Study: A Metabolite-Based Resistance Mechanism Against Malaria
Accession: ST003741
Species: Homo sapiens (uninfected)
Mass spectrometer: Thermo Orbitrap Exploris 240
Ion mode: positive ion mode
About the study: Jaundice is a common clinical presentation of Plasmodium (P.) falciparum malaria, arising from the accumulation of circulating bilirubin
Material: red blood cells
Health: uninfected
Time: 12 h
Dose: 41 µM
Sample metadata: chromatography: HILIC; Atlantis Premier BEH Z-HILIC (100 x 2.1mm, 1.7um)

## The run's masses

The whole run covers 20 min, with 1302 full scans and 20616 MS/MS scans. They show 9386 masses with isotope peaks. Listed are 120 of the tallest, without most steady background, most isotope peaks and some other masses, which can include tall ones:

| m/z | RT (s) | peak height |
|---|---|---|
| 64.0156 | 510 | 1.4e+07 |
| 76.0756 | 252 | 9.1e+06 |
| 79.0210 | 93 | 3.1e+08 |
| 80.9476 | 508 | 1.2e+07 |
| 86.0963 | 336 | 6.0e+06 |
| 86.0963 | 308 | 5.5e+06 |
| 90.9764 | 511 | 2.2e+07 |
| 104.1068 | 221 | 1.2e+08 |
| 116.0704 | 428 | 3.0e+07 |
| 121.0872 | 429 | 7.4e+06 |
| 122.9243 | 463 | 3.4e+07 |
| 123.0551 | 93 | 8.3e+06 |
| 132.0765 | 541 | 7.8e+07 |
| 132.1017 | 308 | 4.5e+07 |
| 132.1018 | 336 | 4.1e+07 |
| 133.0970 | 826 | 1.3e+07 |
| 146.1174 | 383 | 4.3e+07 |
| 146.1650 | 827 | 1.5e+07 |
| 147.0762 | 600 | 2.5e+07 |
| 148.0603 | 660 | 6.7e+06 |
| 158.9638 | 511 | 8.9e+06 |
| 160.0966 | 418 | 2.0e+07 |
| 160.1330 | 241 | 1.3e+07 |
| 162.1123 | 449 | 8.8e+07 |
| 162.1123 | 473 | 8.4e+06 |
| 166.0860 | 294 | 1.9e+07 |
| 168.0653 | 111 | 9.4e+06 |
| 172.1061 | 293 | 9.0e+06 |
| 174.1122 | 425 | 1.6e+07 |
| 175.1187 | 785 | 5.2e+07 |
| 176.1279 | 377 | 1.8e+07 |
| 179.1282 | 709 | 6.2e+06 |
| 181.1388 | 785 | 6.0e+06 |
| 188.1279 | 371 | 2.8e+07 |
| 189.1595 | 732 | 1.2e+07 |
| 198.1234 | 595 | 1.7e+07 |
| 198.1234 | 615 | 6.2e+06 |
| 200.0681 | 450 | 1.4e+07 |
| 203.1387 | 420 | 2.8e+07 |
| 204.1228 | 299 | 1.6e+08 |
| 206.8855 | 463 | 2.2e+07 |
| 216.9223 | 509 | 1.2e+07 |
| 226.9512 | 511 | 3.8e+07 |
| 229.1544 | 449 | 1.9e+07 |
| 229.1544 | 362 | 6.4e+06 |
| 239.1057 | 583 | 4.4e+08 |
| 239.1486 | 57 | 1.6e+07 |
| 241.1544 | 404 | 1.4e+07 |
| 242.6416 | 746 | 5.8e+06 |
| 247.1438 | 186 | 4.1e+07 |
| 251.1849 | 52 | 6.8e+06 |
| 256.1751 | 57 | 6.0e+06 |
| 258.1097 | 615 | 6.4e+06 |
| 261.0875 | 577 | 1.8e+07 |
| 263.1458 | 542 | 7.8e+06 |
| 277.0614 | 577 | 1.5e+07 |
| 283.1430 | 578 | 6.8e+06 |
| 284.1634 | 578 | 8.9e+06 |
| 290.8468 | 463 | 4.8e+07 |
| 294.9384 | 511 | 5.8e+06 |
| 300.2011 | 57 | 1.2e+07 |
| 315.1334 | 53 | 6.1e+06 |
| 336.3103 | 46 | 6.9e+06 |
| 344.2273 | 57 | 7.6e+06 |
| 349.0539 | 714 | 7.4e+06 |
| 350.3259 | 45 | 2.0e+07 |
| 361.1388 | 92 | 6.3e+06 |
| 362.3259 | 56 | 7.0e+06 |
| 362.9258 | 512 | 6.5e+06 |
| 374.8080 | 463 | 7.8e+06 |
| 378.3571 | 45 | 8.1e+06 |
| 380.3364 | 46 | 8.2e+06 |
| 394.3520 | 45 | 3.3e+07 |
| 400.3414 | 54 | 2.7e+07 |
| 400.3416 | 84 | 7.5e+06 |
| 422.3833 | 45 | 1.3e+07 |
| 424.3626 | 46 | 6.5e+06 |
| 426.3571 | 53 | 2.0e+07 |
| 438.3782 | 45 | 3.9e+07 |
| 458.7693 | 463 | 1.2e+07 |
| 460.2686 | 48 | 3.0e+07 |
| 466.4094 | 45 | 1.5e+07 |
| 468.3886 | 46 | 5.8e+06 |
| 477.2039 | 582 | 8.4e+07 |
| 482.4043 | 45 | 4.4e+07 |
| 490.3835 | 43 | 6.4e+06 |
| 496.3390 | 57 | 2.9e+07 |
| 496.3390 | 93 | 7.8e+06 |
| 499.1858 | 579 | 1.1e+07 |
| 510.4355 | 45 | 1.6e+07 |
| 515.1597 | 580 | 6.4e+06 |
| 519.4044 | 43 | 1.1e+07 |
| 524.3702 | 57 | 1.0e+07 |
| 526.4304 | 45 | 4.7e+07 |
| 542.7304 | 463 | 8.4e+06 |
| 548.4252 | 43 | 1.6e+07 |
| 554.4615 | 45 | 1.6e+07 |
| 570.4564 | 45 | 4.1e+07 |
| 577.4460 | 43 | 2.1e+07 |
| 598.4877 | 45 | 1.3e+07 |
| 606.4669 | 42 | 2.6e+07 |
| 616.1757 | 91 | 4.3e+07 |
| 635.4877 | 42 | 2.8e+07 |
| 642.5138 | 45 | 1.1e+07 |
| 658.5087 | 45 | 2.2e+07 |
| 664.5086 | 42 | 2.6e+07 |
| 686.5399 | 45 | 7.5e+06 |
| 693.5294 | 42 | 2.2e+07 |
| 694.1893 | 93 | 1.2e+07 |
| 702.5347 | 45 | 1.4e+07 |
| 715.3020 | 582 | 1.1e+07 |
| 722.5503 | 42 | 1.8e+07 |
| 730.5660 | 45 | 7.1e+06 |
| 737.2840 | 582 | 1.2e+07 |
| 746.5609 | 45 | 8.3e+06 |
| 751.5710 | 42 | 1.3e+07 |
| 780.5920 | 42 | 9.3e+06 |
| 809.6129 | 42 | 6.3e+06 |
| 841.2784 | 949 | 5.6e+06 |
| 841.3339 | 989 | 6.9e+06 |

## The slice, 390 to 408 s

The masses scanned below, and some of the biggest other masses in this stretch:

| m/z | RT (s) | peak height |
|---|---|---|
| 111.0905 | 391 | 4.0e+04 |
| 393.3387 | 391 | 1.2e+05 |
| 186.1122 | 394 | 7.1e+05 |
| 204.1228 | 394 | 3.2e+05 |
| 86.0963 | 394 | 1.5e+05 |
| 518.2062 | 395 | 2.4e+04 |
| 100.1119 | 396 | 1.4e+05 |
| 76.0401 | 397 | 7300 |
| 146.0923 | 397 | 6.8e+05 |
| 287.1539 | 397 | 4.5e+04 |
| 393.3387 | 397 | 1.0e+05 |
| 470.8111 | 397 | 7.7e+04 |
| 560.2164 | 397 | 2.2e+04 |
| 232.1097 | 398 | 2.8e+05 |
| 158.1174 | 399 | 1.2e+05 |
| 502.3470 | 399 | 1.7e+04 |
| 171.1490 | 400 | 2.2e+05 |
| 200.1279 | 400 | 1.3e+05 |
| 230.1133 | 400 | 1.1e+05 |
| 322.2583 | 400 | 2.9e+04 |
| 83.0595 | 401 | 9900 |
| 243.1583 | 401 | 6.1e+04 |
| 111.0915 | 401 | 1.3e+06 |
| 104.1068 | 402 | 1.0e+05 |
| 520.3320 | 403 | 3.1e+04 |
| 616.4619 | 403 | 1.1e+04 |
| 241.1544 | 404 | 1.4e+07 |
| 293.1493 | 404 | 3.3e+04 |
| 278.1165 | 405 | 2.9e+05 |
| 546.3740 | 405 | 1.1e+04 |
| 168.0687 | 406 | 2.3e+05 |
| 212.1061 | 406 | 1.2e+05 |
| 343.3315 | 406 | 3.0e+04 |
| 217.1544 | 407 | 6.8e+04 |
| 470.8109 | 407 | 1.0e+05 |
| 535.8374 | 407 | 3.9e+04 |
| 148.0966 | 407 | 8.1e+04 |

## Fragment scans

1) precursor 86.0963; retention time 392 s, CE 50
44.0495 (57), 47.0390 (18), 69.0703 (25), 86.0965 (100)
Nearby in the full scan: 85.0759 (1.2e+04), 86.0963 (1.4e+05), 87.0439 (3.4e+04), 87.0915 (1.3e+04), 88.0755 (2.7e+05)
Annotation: Composition C5H12N+; not identified further. Possibly formed in the source.
Assigned peaks: 44.0495 C2H6N+ (C3H6 lost); 69.0703 C5H9+ (NH3 lost); 86.0965 precursor

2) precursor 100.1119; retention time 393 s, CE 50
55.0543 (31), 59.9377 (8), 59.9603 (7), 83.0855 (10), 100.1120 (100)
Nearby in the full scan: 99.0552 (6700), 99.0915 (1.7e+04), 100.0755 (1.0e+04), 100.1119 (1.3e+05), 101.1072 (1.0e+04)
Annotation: Composition C6H14N+; not identified further.
Assigned peaks: 55.0543 C4H7+ (C2H7N lost); 83.0855 C6H11+ (NH3 lost); 100.1120 precursor

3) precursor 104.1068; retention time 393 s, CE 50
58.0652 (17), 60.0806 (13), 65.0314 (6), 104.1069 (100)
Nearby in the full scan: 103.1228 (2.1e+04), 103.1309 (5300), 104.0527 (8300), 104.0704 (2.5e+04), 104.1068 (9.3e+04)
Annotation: Composition C5H14NO+; not identified further.
Assigned peaks: 58.0652 C3H8N+ (C2H6O lost); 60.0806 C3H10N+ (C2H4O lost); 104.1069 precursor

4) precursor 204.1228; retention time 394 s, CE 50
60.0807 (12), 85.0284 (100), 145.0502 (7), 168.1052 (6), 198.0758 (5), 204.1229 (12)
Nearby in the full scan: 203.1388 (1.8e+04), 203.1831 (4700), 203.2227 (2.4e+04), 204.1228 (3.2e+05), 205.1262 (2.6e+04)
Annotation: Composition C9H18NO4+; not identified further.
Assigned peaks: 60.0807 C3H10N+; 85.0284 C4H5O2+; 145.0502 C6H9O4+ (C3H9N lost); 204.1229 precursor

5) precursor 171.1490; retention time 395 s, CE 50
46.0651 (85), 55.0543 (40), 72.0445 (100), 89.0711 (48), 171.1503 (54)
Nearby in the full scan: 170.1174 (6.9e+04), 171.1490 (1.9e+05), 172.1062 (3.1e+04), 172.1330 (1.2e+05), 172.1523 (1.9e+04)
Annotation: C9H19N2O+; most likely C9H18N2O as [M+H]+. No structure assigned. Likely class: Organic carbonic acids and derivatives.
Structure candidates for C9H18N2O [M+H]+, most likely first: 3-Cyclohexyl-1,1-dimethylurea, CN(C)C(=O)NC1CCCCC1 0.31; other 0.69
Assigned peaks: 46.0651 C2H8N+; 55.0543 C4H7+; 72.0445 C3H6NO+ (C6H13N lost); 89.0711 C3H9N2O+ (C6H10 lost); 171.1503 precursor

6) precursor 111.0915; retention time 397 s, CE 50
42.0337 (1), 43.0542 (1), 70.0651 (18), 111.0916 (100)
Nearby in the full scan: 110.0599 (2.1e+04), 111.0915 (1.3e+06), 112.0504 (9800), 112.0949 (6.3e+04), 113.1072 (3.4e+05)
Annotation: Composition C6H11N2+; not identified further.
Assigned peaks: 42.0337 C2H4N+ (C4H7N lost); 70.0651 C4H8N+ (C2H3N lost); 111.0916 precursor

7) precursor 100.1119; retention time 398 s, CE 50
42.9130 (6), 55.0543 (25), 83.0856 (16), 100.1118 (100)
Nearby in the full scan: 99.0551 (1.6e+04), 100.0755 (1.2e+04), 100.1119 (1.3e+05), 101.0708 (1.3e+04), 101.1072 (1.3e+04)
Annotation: Composition C6H14N+; not identified further.
Assigned peaks: 55.0543 C4H7+ (C2H7N lost); 83.0856 C6H11+ (NH3 lost); 100.1118 precursor

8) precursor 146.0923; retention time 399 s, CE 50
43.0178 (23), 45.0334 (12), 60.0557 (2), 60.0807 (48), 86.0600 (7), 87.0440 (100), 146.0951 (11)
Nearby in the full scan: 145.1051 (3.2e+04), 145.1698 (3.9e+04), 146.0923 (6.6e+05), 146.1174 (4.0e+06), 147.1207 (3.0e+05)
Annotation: [M+H]+ of C5H11N3O2. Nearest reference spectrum 4-guanidinobutanoic acid, C(=O)(O)CCCNC(=N)N; the fit is partial, so an isomer is as likely.
Assigned peaks: 43.0178 C2H3O+; 45.0334 C2H5O+; 86.0600 C4H8NO+ (CH4N2O lost); 87.0440 C4H7O2+ (CH5N3 lost)

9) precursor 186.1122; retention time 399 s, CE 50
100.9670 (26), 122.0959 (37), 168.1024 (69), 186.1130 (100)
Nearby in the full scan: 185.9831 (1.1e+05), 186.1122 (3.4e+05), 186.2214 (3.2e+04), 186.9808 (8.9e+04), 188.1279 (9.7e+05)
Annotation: Composition C9H16NO3+; not identified further.
Structure candidates for C9H15NO3 [M+H]+, most likely first: Ecgonine, CN1C2CCC1C(C(=O)O)C(O)C2 0.15; prima-1, O=C1C2CCN(CC2)C1(CO)CO 0.06; other 0.79
Assigned peaks: 122.0959 C8H12N+ (CH2O2 + H2O lost); 168.1024 C9H14NO2+ (H2O lost); 186.1130 precursor

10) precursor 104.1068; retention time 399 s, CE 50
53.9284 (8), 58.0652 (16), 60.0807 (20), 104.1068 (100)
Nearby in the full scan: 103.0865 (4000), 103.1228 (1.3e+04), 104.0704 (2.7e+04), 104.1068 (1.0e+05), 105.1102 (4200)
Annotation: Composition C5H14NO+; not identified further.
Assigned peaks: 58.0652 C3H8N+ (C2H6O lost); 60.0807 C3H10N+ (C2H4O lost); 104.1068 precursor

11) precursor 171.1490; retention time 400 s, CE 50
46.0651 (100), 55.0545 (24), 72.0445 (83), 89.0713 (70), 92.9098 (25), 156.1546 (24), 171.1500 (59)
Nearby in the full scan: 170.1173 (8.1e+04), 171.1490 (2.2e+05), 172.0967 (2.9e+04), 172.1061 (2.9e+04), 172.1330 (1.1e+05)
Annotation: 3-Cyclohexyl-1,1-dimethylurea, CN(C)C(=O)NC1CCCCC1; C9H18N2O, [M+H]+. No standard was run.
Structure candidates for C9H18N2O [M+H]+, most likely first: 3-Cyclohexyl-1,1-dimethylurea, CN(C)C(=O)NC1CCCCC1 0.90; other 0.10
Assigned peaks: 46.0651 C2H8N+; 55.0545 C4H7+; 72.0445 C3H6NO+ (C6H13N lost); 89.0713 C3H9N2O+ (C6H10 lost); 171.1500 precursor

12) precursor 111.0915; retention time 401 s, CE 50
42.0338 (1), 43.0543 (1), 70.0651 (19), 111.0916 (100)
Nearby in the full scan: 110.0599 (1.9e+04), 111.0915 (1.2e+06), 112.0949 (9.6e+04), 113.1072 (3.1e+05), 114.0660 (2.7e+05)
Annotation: Composition C6H11N2+; not identified further.
Assigned peaks: 42.0338 C2H4N+ (C4H7N lost); 43.0543 C3H7+ (C3H4N2 lost); 70.0651 C4H8N+ (C2H3N lost); 111.0916 precursor

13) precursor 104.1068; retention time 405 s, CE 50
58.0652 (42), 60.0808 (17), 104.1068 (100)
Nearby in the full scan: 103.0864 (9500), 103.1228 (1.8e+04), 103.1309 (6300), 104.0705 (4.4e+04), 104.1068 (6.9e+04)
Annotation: Composition C5H14NO+; not identified further.
Assigned peaks: 58.0652 C3H8N+ (C2H6O lost); 60.0808 C3H10N+ (C2H4O lost); 104.1068 precursor

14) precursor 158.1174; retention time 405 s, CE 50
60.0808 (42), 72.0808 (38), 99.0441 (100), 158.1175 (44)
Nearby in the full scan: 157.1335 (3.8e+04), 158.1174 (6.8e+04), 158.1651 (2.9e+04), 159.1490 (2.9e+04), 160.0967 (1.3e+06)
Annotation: Composition C8H16NO2+; not identified further.
Structure candidates for C8H16NO2 [M]+, most likely first: trimethyl(2-prop-2-enoyloxyethyl)azanium, C=CC(=O)OCC[N+](C)(C)C 0.10; CC=CC(=O)OC[N+](C)(C)C (in silico) 0.03; other 0.87
Assigned peaks: 60.0808 C3H10N+ (C5H6O2 lost); 72.0808 C4H10N+ (C4H6O2 lost); 99.0441 C5H7O2+ (C3H9N lost); 158.1175 precursor

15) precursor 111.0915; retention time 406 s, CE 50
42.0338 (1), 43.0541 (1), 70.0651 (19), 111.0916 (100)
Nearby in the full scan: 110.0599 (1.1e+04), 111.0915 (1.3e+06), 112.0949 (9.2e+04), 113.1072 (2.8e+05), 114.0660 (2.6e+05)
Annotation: Composition C6H11N2+; not identified further.
Assigned peaks: 42.0338 C2H4N+ (C4H7N lost); 70.0651 C4H8N+ (C2H3N lost); 111.0916 precursor

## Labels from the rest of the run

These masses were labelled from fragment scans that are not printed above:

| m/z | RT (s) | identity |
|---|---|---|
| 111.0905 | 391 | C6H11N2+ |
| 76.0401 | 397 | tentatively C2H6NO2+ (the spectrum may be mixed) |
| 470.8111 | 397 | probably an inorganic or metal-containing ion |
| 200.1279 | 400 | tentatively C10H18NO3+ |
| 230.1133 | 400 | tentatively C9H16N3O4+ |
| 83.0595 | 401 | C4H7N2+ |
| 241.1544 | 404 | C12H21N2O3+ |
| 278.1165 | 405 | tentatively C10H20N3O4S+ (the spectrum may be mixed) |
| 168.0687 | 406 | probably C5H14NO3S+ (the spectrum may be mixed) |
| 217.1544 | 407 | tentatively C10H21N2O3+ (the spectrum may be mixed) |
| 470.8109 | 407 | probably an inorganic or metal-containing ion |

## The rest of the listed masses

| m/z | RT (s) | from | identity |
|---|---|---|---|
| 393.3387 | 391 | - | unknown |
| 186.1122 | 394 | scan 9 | C9H16NO3+ |
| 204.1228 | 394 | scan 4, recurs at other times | C9H18NO4+ (perhaps background, or a peak's tail) |
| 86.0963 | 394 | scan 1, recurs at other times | C5H12N+ (perhaps background, or a peak's tail) |
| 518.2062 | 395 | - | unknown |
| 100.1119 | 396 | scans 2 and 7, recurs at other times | C6H14N+ (perhaps background, or a peak's tail) |
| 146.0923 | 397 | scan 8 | tentatively 4-guanidinobutanoic acid or an isomer, C5H11N3O2 [M+H]+ |
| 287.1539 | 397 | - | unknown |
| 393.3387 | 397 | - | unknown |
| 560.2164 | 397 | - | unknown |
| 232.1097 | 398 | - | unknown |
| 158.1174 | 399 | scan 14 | C8H16NO2+ |
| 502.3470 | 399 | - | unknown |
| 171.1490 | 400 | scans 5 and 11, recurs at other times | 3-Cyclohexyl-1,1-dimethylurea, C9H18N2O [M+H]+ (perhaps background, or a peak's tail) |
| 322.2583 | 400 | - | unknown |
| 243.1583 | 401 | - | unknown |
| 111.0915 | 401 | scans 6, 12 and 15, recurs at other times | C6H11N2+ (perhaps background, or a peak's tail) |
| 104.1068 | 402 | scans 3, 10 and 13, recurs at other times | C5H14NO+ (perhaps background, or a peak's tail) |
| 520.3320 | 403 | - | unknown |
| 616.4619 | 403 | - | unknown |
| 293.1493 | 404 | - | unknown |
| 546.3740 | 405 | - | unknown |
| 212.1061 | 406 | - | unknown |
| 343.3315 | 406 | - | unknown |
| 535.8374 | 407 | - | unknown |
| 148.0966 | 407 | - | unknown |